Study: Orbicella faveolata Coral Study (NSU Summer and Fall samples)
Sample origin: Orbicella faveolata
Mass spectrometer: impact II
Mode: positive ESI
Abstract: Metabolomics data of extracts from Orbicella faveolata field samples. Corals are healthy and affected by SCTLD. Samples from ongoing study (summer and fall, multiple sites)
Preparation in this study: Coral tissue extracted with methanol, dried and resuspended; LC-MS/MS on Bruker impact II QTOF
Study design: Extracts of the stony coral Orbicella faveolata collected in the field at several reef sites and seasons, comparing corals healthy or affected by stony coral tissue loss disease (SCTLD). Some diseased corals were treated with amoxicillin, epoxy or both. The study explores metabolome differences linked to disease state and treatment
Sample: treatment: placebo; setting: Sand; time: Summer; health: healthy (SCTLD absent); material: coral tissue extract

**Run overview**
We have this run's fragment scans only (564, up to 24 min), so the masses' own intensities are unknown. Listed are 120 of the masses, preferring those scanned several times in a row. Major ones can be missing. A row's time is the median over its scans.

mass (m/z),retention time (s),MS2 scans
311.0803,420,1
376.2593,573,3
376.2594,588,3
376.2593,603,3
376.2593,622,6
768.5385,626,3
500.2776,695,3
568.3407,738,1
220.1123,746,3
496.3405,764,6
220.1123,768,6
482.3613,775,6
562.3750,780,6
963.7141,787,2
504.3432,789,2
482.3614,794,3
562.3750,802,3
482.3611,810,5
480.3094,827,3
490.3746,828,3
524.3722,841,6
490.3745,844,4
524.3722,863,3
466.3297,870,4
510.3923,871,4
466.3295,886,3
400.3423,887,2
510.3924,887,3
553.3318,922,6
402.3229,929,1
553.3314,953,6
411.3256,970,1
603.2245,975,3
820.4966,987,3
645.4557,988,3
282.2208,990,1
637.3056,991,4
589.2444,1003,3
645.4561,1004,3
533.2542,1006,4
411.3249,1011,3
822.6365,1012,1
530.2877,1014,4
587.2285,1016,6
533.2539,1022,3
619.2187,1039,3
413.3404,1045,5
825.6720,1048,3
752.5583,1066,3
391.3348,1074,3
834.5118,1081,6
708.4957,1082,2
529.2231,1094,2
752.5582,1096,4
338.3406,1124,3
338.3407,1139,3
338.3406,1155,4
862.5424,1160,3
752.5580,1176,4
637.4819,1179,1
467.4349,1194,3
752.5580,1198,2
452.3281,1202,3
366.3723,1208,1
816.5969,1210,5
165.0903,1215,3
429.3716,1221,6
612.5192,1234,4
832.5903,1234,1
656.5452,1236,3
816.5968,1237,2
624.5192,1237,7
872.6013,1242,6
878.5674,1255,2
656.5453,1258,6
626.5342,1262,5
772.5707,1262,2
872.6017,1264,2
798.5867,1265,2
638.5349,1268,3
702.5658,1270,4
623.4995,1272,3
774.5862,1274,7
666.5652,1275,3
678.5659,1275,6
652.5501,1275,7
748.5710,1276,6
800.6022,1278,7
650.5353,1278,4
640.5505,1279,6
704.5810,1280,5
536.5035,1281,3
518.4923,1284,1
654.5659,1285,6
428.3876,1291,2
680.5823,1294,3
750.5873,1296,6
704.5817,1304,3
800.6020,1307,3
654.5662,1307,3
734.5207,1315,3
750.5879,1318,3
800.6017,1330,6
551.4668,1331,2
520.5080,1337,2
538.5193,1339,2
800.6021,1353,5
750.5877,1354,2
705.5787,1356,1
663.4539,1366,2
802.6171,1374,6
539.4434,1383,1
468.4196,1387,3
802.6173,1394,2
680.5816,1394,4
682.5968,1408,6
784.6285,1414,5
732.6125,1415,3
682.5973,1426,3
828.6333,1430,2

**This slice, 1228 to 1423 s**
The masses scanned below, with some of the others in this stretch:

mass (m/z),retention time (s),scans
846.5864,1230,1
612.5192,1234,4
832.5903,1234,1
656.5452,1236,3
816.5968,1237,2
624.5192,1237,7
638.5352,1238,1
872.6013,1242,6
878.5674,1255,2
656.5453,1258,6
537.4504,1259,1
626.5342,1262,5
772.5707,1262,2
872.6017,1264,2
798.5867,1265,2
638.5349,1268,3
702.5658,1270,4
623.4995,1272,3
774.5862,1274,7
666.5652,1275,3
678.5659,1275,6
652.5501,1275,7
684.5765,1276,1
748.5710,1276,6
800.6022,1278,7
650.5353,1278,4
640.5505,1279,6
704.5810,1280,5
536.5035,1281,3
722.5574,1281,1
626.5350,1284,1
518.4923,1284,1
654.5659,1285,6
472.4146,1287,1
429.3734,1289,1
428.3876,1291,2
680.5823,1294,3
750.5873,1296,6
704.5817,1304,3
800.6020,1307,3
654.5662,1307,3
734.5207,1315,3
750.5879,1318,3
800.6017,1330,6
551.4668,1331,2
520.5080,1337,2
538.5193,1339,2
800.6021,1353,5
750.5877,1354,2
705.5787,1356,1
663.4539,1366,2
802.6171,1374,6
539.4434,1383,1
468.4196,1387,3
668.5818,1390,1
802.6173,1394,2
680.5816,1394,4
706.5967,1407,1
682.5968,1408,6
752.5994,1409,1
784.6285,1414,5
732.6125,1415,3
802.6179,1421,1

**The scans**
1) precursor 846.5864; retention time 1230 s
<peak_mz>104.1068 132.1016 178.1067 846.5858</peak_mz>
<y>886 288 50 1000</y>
Tentative composition C52H80NO8+.
Peak assignments:
104.1068 C5H14NO+
132.1016 C6H14NO2+
178.1067 C7H16NO4+
846.5858 precursor

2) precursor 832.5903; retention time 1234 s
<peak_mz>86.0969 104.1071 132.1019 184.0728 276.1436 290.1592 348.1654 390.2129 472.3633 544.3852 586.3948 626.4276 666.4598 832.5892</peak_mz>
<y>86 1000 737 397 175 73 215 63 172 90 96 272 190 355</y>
Fragments with one fitting formula: 104.1071 C5H14NO+, 86.0969 C5H12N+. Often a marker: 104.1071 (choline); isomers are possible.

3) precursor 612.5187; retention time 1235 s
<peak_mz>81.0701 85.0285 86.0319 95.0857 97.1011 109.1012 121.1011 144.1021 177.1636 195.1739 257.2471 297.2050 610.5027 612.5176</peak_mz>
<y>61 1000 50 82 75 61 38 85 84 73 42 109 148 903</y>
Formula candidates: C36H70NO6+ 0.78. If C36H70NO6+: assigned ions: 297.2050 C17H29O4+, 257.2471 C16H33O2+, 195.1739 C13H23O+, 177.1636 C13H21+, 109.1012 C8H13+, 97.1011 C7H13+, 95.0857 C7H11+, 85.0285 C4H5O2+, 81.0701 C6H9+.

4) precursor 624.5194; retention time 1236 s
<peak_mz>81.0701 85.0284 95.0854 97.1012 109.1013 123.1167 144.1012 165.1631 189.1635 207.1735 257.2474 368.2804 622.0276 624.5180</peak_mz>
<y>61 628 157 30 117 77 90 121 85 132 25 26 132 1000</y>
Formula candidates: C37H70NO6+ 0.73. If C37H70NO6+: fragments: 368.2804 C21H38NO4+, 257.2474 C16H33O2+, 207.1735 C14H23O+, 189.1635 C14H21+, 165.1631 C12H21+, 123.1167 C9H15+, 109.1013 C8H13+, 97.1012 C7H13+, 95.0854 C7H11+, 85.0284 C4H5O2+, 81.0701 C6H9+.

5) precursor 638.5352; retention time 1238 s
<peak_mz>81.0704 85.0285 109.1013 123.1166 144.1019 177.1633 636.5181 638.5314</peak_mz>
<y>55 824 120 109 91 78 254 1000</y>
Tentative composition C38H72NO6+. Estimated probability 0.57.
Peak assignments:
81.0704 C6H9+
85.0285 C4H5O2+
109.1013 C8H13+
123.1166 C9H15+
144.1019 C7H14NO2+
177.1633 C13H21+
638.5314 precursor
Possible structures for C38H72NO6 [M]+ (probability):
CCCCCCCCC=CCCCCCCCC(=O)OCCCCCCCCCCCCC(=O)OC(CC(=O)O)C[N+](C)(C)C (in silico) (10%)
not listed (90%)

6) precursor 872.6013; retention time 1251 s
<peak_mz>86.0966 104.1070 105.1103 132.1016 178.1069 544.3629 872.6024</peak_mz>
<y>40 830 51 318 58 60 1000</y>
Tentative composition C54H82NO8+.
Peak assignments:
86.0966 C5H12N+
104.1070 C5H14NO+
132.1016 C6H14NO2+
178.1069 C7H16NO4+
544.3629 C32H50NO6+
872.6024 precursor

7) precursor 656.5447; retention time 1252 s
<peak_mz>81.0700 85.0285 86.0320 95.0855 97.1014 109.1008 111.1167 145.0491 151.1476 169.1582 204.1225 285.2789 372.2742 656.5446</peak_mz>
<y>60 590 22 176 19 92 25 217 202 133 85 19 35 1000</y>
Fragments with one fitting formula: 95.0855 C7H11+, 85.0285 C4H5O2+, 81.0700 C6H9+.

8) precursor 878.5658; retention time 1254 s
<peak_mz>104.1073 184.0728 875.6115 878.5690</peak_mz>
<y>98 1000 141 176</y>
Likely the lipid PC 44:12 (C52H80NO8P, [M+H]+). Estimated probability 0.74.
Peak assignments:
104.1073 C5H14NO+
184.0728 C5H15NO4P+
878.5690 precursor

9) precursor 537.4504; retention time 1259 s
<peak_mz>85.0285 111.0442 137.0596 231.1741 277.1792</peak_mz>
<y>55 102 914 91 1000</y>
Formula candidates: C33H61O5+ 0.71. The first would be C33H60O5 as [M+H]+. If C33H61O5+: assigned product ions: 277.1792 C17H25O3+, 231.1741 C16H23O+, 137.0596 C8H9O2+, 111.0442 C6H7O2+, 85.0285 C4H5O2+.

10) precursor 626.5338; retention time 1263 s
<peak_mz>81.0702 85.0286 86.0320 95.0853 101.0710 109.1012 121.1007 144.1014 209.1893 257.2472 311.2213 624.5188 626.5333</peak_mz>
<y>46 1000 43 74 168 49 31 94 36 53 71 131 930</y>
Fragments with one fitting formula: 101.0710 C4H9N2O+, 95.0853 C7H11+, 85.0286 C4H5O2+.

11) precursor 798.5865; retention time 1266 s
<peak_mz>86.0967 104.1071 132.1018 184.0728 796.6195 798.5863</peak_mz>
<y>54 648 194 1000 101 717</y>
Fragments with one fitting formula: 104.1071 C5H14NO+, 86.0967 C5H12N+. Often a marker: 104.1071 (choline); isomers are possible.

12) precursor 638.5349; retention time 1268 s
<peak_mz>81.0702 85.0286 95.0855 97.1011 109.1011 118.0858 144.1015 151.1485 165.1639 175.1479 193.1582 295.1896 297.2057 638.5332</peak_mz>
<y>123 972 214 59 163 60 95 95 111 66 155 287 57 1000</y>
Formula candidates: C38H72NO6+ 0.72. If C38H72NO6+: peaks explained: 297.2057 C17H29O4+, 295.1896 C17H27O4+, 193.1582 C13H21O+, 175.1479 C13H19+, 165.1639 C12H21+, 151.1485 C11H19+, 109.1011 C8H13+, 97.1011 C7H13+, 95.0855 C7H11+, 85.0286 C4H5O2+, 81.0702 C6H9+.

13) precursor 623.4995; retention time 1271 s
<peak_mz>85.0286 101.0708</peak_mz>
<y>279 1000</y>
Formula candidates: C36H67N2O6+ 0.35. Fragments with one fitting formula: 101.0708 C4H9N2O+, 85.0286 C4H5O2+.

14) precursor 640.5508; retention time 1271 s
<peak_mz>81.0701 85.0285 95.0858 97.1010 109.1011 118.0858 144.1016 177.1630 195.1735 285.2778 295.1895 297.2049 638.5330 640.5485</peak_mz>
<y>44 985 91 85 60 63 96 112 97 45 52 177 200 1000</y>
Formula candidates: C38H74NO6+ 0.79. If C38H74NO6+: assigned ions: 297.2049 C17H29O4+, 295.1895 C17H27O4+, 285.2778 C18H37O2+, 195.1735 C13H23O+, 177.1630 C13H21+, 109.1011 C8H13+, 97.1010 C7H13+, 95.0858 C7H11+, 85.0285 C4H5O2+, 81.0701 C6H9+.

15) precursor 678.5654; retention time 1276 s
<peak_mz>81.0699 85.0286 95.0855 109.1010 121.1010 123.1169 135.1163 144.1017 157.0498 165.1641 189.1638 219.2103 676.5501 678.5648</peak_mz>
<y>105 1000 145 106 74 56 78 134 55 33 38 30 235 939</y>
Likely formula C41H76NO6 ([M]+, ion C41H76NO6+). A better scan would help confirm this. Estimated probability 0.74.
Peak assignments:
81.0699 C6H9+
85.0286 C4H5O2+
95.0855 C7H11+
109.1010 C8H13+
121.1010 C9H13+
123.1169 C9H15+
135.1163 C10H15+
144.1017 C7H14NO2+
157.0498 C7H9O4+
678.5648 precursor

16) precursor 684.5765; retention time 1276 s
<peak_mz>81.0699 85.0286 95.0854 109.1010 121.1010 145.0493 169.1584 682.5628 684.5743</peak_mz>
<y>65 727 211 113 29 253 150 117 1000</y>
Fragments with one fitting formula: 109.1010 C8H13+, 95.0854 C7H11+, 85.0286 C4H5O2+, 81.0699 C6H9+.

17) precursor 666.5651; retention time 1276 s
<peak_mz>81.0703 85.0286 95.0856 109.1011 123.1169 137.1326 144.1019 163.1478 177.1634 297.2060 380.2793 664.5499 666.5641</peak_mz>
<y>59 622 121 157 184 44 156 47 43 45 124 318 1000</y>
Formula candidates: C40H76NO6+ 0.65. If C40H76NO6+: fragment formulas: 380.2793 C22H38NO4+, 297.2060 C17H29O4+, 177.1634 C13H21+, 163.1478 C12H19+, 137.1326 C10H17+, 123.1169 C9H15+, 109.1011 C8H13+, 95.0856 C7H11+, 85.0286 C4H5O2+, 81.0703 C6H9+.

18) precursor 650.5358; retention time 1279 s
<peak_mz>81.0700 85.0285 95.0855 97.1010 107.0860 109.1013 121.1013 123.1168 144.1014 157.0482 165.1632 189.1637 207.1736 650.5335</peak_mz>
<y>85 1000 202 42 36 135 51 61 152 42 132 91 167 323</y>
Formula candidates: C39H72NO6+ 0.63. If C39H72NO6+: peaks explained: 207.1736 C14H23O+, 189.1637 C14H21+, 165.1632 C12H21+, 123.1168 C9H15+, 121.1013 C9H13+, 109.1013 C8H13+, 97.1010 C7H13+, 95.0855 C7H11+, 85.0285 C4H5O2+, 81.0700 C6H9+.

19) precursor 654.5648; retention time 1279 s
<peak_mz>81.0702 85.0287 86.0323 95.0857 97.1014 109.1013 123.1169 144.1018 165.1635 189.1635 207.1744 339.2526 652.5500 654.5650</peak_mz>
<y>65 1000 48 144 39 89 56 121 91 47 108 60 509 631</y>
Formula candidates: C39H76NO6+ 0.62. If C39H76NO6+: assigned product ions: 339.2526 C20H35O4+, 207.1744 C14H23O+, 189.1635 C14H21+, 165.1635 C12H21+, 123.1169 C9H15+, 109.1013 C8H13+, 95.0857 C7H11+, 85.0287 C4H5O2+, 81.0702 C6H9+.

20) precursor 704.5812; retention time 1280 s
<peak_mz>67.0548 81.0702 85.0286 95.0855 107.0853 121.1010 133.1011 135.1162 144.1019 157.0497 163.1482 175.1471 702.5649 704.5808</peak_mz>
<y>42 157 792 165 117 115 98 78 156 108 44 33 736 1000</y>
Formula candidates: C43H78NO6+ 0.61. If C43H78NO6+: assigned product ions: 175.1471 C13H19+, 163.1482 C12H19+, 157.0497 C7H9O4+, 135.1162 C10H15+, 133.1011 C10H13+, 121.1010 C9H13+, 107.0853 C8H11+, 95.0855 C7H11+, 85.0286 C4H5O2+, 81.0702 C6H9+, 67.0548 C5H7+.

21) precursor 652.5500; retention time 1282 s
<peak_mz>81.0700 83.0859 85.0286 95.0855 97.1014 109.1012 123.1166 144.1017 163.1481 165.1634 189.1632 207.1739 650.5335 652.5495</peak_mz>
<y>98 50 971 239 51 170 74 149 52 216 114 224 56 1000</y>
Likely formula C39H74NO6 ([M]+, ion C39H74NO6+). A better scan would help confirm this. Estimated probability 0.74.
Peak assignments:
81.0700 C6H9+
83.0859 C6H11+
85.0286 C4H5O2+
95.0855 C7H11+
97.1014 C7H13+
109.1012 C8H13+
123.1166 C9H15+
144.1017 C7H14NO2+
163.1481 C12H19+
165.1634 C12H21+
189.1632 C14H21+
207.1739 C14H23O+
652.5495 precursor

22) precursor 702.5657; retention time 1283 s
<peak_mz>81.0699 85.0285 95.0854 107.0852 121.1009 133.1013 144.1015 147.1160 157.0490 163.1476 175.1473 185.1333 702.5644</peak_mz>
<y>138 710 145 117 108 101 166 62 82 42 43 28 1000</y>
Formula candidates: C43H76NO6+ 0.68. If C43H76NO6+: fragments: 175.1473 C13H19+, 163.1476 C12H19+, 157.0490 C7H9O4+, 147.1160 C11H15+, 133.1013 C10H13+, 121.1009 C9H13+, 107.0852 C8H11+, 95.0854 C7H11+, 85.0285 C4H5O2+, 81.0699 C6H9+.

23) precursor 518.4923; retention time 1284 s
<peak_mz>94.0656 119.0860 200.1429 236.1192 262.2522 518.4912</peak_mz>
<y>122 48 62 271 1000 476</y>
Tentative composition C34H64NO2+. Estimated probability 0.80.
Peak assignments:
94.0656 C6H8N+
119.0860 C9H11+
200.1429 C14H18N+
262.2522 C18H32N+
518.4912 precursor

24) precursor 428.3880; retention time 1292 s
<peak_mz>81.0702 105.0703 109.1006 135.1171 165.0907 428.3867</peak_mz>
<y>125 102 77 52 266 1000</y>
Tentative composition C29H50NO+. A better scan would help confirm this. Estimated probability 0.85.
Peak assignments:
81.0702 C6H9+
105.0703 C8H9+
109.1006 C8H13+
135.1171 C10H15+
428.3867 precursor

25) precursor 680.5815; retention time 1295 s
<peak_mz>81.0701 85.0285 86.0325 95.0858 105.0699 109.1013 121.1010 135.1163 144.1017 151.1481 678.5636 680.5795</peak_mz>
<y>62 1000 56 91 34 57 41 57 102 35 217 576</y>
Formula candidates: C41H78NO6+ 0.75. If C41H78NO6+: fragments: 135.1163 C10H15+, 121.1010 C9H13+, 109.1013 C8H13+, 95.0858 C7H11+, 85.0285 C4H5O2+, 81.0701 C6H9+.

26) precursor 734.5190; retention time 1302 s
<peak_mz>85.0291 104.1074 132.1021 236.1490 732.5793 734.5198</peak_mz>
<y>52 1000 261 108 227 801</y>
Formula candidates: C42H72NO9+ 0.14. Fragments with one fitting formula: 104.1074 C5H14NO+, 85.0291 C4H5O2+. Often a marker: 104.1074 (choline); isomers are possible.

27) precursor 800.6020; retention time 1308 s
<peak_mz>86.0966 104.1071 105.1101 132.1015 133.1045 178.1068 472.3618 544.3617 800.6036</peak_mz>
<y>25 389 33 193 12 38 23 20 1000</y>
Tentative composition C48H82NO8+.
Peak assignments:
86.0966 C5H12N+
104.1071 C5H14NO+
132.1015 C6H14NO2+
178.1068 C7H16NO4+
472.3618 C26H50NO6+
544.3617 C32H50NO6+
800.6036 precursor

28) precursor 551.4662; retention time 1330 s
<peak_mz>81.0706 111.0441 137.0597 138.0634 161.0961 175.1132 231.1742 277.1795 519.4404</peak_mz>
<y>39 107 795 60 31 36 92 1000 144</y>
Formula candidates: C34H63O5+ 0.83. If C34H63O5+: peaks explained: 519.4404 C33H59O4+, 277.1795 C17H25O3+, 231.1742 C16H23O+, 137.0597 C8H9O2+, 111.0441 C6H7O2+. Neutral losses: CH4O to 519.4404.

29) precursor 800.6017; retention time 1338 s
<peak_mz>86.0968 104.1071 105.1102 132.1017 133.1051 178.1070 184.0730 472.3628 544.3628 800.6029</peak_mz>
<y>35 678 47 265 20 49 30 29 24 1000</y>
Tentative composition C48H82NO8+.
Peak assignments:
86.0968 C5H12N+
104.1071 C5H14NO+
132.1017 C6H14NO2+
178.1070 C7H16NO4+
472.3628 C26H50NO6+
800.6029 precursor

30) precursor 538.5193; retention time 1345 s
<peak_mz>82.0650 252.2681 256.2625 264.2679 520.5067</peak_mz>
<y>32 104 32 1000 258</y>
Tentatively the lipid Cer 34:1;O2 (C34H67NO3, [M+H]+). Estimated probability 0.65.
Peak assignments:
252.2681 C17H34N+
264.2679 C18H34N+
520.5067 C34H66NO2+ (H2O lost)

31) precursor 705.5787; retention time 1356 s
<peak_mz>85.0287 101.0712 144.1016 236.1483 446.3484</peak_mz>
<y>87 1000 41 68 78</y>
Formula candidates: C42H77N2O6+ 0.15. Fragments with one fitting formula: 101.0712 C4H9N2O+, 85.0287 C4H5O2+.

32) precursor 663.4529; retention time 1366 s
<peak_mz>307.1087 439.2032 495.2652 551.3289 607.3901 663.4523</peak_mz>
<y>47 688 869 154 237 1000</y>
Tentatively Tris(2,4-di-tert-butylphenyl)phosphate, CC(C)(C)c1ccc(OP(=O)(Oc2ccc(C(C)(C)C)cc2C(C)(C)C)Oc2ccc(C(C)(C)C)cc2C(C)(C)C)c(C(C)(C)C)c1 or a related isomer (C42H63O4P, [M+H]+). Estimated probability 0.53. Likely class: Organic phosphoric acids and derivatives.
Peak assignments:
307.1087 C16H20O4P+
439.2032 C26H32O4P+
495.2652 C30H40O4P+ (C12H24 lost)
551.3289 C34H48O4P+ (C8H16 lost)
607.3901 C38H56O4P+ (C4H8 lost)
663.4523 precursor
Possible structures for C42H63O4P [M+H]+ (probability):
Tris(2,4-di-tert-butylphenyl)phosphate, CC(C)(C)c1ccc(OP(=O)(Oc2ccc(C(C)(C)C)cc2C(C)(C)C)Oc2ccc(C(C)(C)C)cc2C(C)(C)C)c(C(C)(C)C)c1 (35%)
bis(2,3-ditert-butylphenyl) (4-octylphenyl) phosphate, CCCCCCCCc1ccc(OP(=O)(Oc2cccc(C(C)(C)C)c2C(C)(C)C)Oc2cccc(C(C)(C)C)c2C(C)(C)C)cc1 (4%)
CC(C)(C)c1cc(OP(=O)(Oc2ccc(C(C)(C)C)cc2C(C)(C)C)Oc2ccc(C(C)(C)C)cc2C(C)(C)C)cc(C(C)(C)C)c1 (4%)
tris(2,5-ditert-butylphenyl) phosphate, CC(C)(C)c1ccc(C(C)(C)C)c(OP(=O)(Oc2cc(C(C)(C)C)ccc2C(C)(C)C)Oc2cc(C(C)(C)C)ccc2C(C)(C)C)c1 (3%)
tris(2,6-ditert-butylphenyl) phosphate, CC(C)(C)c1cccc(C(C)(C)C)c1OP(=O)(Oc1c(C(C)(C)C)cccc1C(C)(C)C)Oc1c(C(C)(C)C)cccc1C(C)(C)C (3%)
not listed (51%)

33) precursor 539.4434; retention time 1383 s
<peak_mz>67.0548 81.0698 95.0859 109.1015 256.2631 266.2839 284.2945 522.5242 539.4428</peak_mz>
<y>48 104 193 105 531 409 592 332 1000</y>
Formula candidates: C31H59N2O5+ 0.31. Fragments with one fitting formula: 109.1015 C8H13+, 95.0859 C7H11+, 81.0698 C6H9+, 67.0548 C5H7+.

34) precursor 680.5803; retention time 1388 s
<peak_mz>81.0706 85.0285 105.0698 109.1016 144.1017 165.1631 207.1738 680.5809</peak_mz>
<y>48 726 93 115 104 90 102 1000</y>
Formula candidates: C41H78NO6+ 0.54. If C41H78NO6+: assigned ions: 207.1738 C14H23O+, 165.1631 C12H21+, 109.1016 C8H13+, 105.0698 C8H9+, 85.0285 C4H5O2+, 81.0706 C6H9+.

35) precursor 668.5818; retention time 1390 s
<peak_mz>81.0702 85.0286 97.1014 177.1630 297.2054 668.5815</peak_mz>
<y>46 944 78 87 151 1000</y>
Formula candidates: C40H78NO6+ 0.83. If C40H78NO6+: peaks explained: 297.2054 C17H29O4+, 177.1630 C13H21+, 97.1014 C7H13+, 85.0286 C4H5O2+, 81.0702 C6H9+.

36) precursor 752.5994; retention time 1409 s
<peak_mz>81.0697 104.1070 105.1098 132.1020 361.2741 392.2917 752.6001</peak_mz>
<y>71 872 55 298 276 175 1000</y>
Tentative composition C44H82NO8+. A better scan would help confirm this. Estimated probability 0.62.
Peak assignments:
81.0697 C6H9+
104.1070 C5H14NO+
132.1020 C6H14NO2+
361.2741 C23H37O3+
392.2917 C24H40O4+•
752.6001 precursor

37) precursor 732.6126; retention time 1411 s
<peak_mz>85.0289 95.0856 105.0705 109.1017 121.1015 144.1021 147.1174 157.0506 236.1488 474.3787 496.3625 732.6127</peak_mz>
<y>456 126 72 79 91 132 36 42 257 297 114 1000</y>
Formula candidates: C45H82NO6+ 0.65. If C45H82NO6+: assigned product ions: 496.3625 C28H50NO6+, 474.3787 C26H52NO6+, 236.1488 C10H22NO5+, 157.0506 C7H9O4+, 147.1174 C11H15+, 121.1015 C9H13+, 109.1017 C8H13+, 105.0705 C8H9+, 95.0856 C7H11+, 85.0289 C4H5O2+.

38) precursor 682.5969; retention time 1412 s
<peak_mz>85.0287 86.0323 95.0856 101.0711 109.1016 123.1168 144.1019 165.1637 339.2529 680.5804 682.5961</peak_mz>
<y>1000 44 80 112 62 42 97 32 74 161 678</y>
Formula candidates: C41H80NO6+ 0.86. If C41H80NO6+: fragment formulas: 339.2529 C20H35O4+, 123.1168 C9H15+, 109.1016 C8H13+, 95.0856 C7H11+, 85.0287 C4H5O2+.

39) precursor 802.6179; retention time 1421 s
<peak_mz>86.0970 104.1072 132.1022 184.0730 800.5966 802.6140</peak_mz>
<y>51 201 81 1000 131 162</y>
Fragments with one fitting formula: 104.1072 C5H14NO+, 86.0970 C5H12N+. Often a marker: 104.1072 (choline); isomers are possible.

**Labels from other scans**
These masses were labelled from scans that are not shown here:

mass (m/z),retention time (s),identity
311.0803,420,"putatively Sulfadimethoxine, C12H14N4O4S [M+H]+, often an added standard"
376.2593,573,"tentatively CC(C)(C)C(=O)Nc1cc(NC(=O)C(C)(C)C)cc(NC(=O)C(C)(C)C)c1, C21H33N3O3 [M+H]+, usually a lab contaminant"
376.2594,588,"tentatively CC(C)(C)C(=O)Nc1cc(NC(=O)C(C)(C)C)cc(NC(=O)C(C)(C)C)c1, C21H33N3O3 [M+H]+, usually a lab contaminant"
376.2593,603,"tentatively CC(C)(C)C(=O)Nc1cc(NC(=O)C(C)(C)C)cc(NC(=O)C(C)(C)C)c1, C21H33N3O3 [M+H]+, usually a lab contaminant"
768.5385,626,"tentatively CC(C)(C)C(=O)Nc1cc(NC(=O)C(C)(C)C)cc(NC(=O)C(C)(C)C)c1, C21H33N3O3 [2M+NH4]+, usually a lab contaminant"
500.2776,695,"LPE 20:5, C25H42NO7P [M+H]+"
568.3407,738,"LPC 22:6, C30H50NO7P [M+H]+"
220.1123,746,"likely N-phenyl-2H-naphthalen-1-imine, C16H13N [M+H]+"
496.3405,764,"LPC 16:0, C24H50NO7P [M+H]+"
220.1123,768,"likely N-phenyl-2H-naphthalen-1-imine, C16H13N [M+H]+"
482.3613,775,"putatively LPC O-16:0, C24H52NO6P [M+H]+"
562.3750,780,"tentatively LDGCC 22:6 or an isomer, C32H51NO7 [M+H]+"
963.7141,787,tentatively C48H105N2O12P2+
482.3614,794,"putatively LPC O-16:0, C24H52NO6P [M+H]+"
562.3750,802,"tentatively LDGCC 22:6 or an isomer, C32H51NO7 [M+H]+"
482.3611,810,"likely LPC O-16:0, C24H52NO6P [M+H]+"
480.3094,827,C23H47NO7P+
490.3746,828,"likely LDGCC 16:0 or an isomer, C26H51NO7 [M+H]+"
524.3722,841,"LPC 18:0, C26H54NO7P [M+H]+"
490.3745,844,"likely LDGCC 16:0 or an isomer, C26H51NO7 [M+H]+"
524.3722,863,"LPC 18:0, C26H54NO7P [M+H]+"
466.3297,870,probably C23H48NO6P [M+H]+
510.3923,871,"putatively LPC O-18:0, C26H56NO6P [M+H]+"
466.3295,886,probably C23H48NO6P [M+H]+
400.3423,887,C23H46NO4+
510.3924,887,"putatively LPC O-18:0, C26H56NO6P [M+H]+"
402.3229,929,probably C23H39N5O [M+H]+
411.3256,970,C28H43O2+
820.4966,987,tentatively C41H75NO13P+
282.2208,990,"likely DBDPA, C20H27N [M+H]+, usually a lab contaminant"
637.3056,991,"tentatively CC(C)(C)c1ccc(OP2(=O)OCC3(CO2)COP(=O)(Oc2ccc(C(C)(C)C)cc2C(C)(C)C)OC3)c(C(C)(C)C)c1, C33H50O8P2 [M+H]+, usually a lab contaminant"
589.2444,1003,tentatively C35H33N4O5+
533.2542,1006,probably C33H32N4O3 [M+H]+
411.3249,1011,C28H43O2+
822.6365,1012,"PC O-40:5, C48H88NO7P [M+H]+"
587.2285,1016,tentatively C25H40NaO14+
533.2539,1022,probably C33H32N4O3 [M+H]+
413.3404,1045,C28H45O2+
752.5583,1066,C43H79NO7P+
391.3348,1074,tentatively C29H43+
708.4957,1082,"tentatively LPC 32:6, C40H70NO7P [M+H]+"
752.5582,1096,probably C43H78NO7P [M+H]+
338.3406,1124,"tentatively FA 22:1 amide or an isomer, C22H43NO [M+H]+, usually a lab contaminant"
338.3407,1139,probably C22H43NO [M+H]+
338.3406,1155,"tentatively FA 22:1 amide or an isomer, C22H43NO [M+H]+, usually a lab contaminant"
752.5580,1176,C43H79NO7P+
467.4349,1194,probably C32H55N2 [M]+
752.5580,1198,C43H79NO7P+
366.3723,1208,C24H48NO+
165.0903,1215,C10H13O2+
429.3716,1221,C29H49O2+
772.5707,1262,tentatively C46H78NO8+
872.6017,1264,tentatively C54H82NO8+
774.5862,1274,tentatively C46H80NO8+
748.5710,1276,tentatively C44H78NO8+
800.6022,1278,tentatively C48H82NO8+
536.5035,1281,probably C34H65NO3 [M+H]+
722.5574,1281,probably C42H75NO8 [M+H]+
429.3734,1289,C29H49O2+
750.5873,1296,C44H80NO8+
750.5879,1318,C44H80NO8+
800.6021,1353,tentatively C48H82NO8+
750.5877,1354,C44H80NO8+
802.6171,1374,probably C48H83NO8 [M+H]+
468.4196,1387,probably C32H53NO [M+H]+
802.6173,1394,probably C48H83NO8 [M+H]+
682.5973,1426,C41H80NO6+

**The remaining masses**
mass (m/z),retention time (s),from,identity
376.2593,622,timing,"probably [M+H]+ of the molecule that gives 768.5385 (C21H33N3O3), usually a lab contaminant"
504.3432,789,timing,probably [M+Na]+ of the molecule that gives 482.3614 (putatively LPC O-16:0)
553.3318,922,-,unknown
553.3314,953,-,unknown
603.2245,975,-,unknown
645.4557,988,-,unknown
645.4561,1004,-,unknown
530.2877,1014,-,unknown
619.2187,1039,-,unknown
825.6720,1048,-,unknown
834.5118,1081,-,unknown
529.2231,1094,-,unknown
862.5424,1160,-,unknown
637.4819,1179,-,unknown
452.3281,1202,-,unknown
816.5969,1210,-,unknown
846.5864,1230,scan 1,tentatively C52H80NO8+
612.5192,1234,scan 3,unknown
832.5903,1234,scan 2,unknown
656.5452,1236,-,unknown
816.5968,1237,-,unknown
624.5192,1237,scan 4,unknown
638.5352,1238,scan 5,tentatively C38H72NO6+
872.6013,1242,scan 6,tentatively C54H82NO8+
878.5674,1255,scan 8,"likely PC 44:12, C52H80NO8P [M+H]+"
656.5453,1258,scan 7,unknown
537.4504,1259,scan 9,unknown
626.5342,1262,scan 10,unknown
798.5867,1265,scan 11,unknown
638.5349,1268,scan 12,unknown
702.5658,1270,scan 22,unknown
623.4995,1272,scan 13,unknown
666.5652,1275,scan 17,unknown
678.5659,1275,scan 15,probably C41H76NO6 [M]+
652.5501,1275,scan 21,probably C39H74NO6 [M]+
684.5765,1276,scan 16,unknown
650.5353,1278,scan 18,unknown
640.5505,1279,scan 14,unknown
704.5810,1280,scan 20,unknown
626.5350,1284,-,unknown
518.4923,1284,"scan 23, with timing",probably [M+H-H2O]+ of the molecule that gives 536.5035 (C34H65NO3)
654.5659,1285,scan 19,unknown
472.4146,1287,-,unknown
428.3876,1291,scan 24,tentatively C29H50NO+
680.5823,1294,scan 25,unknown
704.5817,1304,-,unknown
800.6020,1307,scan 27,tentatively C48H82NO8+
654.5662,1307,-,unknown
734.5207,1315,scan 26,unknown
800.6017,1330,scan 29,tentatively C48H82NO8+
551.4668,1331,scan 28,unknown
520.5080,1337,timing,probably [M+H-H2O]+ of the molecule that gives 538.5193 (tentatively Cer 34:1;O2)
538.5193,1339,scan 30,"tentatively Cer 34:1;O2, C34H67NO3 [M+H]+"
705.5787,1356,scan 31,unknown
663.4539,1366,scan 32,"tentatively Tris(2,4-di-tert-butylphenyl)phosphate or an isomer, C42H63O4P [M+H]+, usually a lab contaminant"
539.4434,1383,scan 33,unknown
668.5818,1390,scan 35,unknown
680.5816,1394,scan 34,unknown
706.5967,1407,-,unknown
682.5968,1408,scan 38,unknown
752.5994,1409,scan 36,tentatively C44H82NO8+
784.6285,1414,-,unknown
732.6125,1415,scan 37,unknown
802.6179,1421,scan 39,unknown
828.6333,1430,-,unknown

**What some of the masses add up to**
- At 626 s, 2 masses probably come from one molecule, tentatively CC(C)(C)C(=O)Nc1cc(NC(=O)C(C)(C)C)cc(NC(=O)C(C)(C)C)c1 (C21H33N3O3), usually a lab contaminant: 768.5385 [2M+NH4]+ and 376.2593 [M+H]+.
- At 794 s, 2 masses probably come from one molecule, putatively LPC O-16:0 (C24H52NO6P): 482.3614 [M+H]+ and 504.3432 [M+Na]+.
- At 1281 s, 2 masses probably come from one molecule, C34H65NO3: 536.5035 [M+H]+ and 518.4923 [M+H-H2O]+.
- At 1339 s, 2 masses probably come from one molecule, tentatively Cer 34:1;O2 (C34H67NO3): 538.5193 [M+H]+ and 520.5080 [M+H-H2O]+.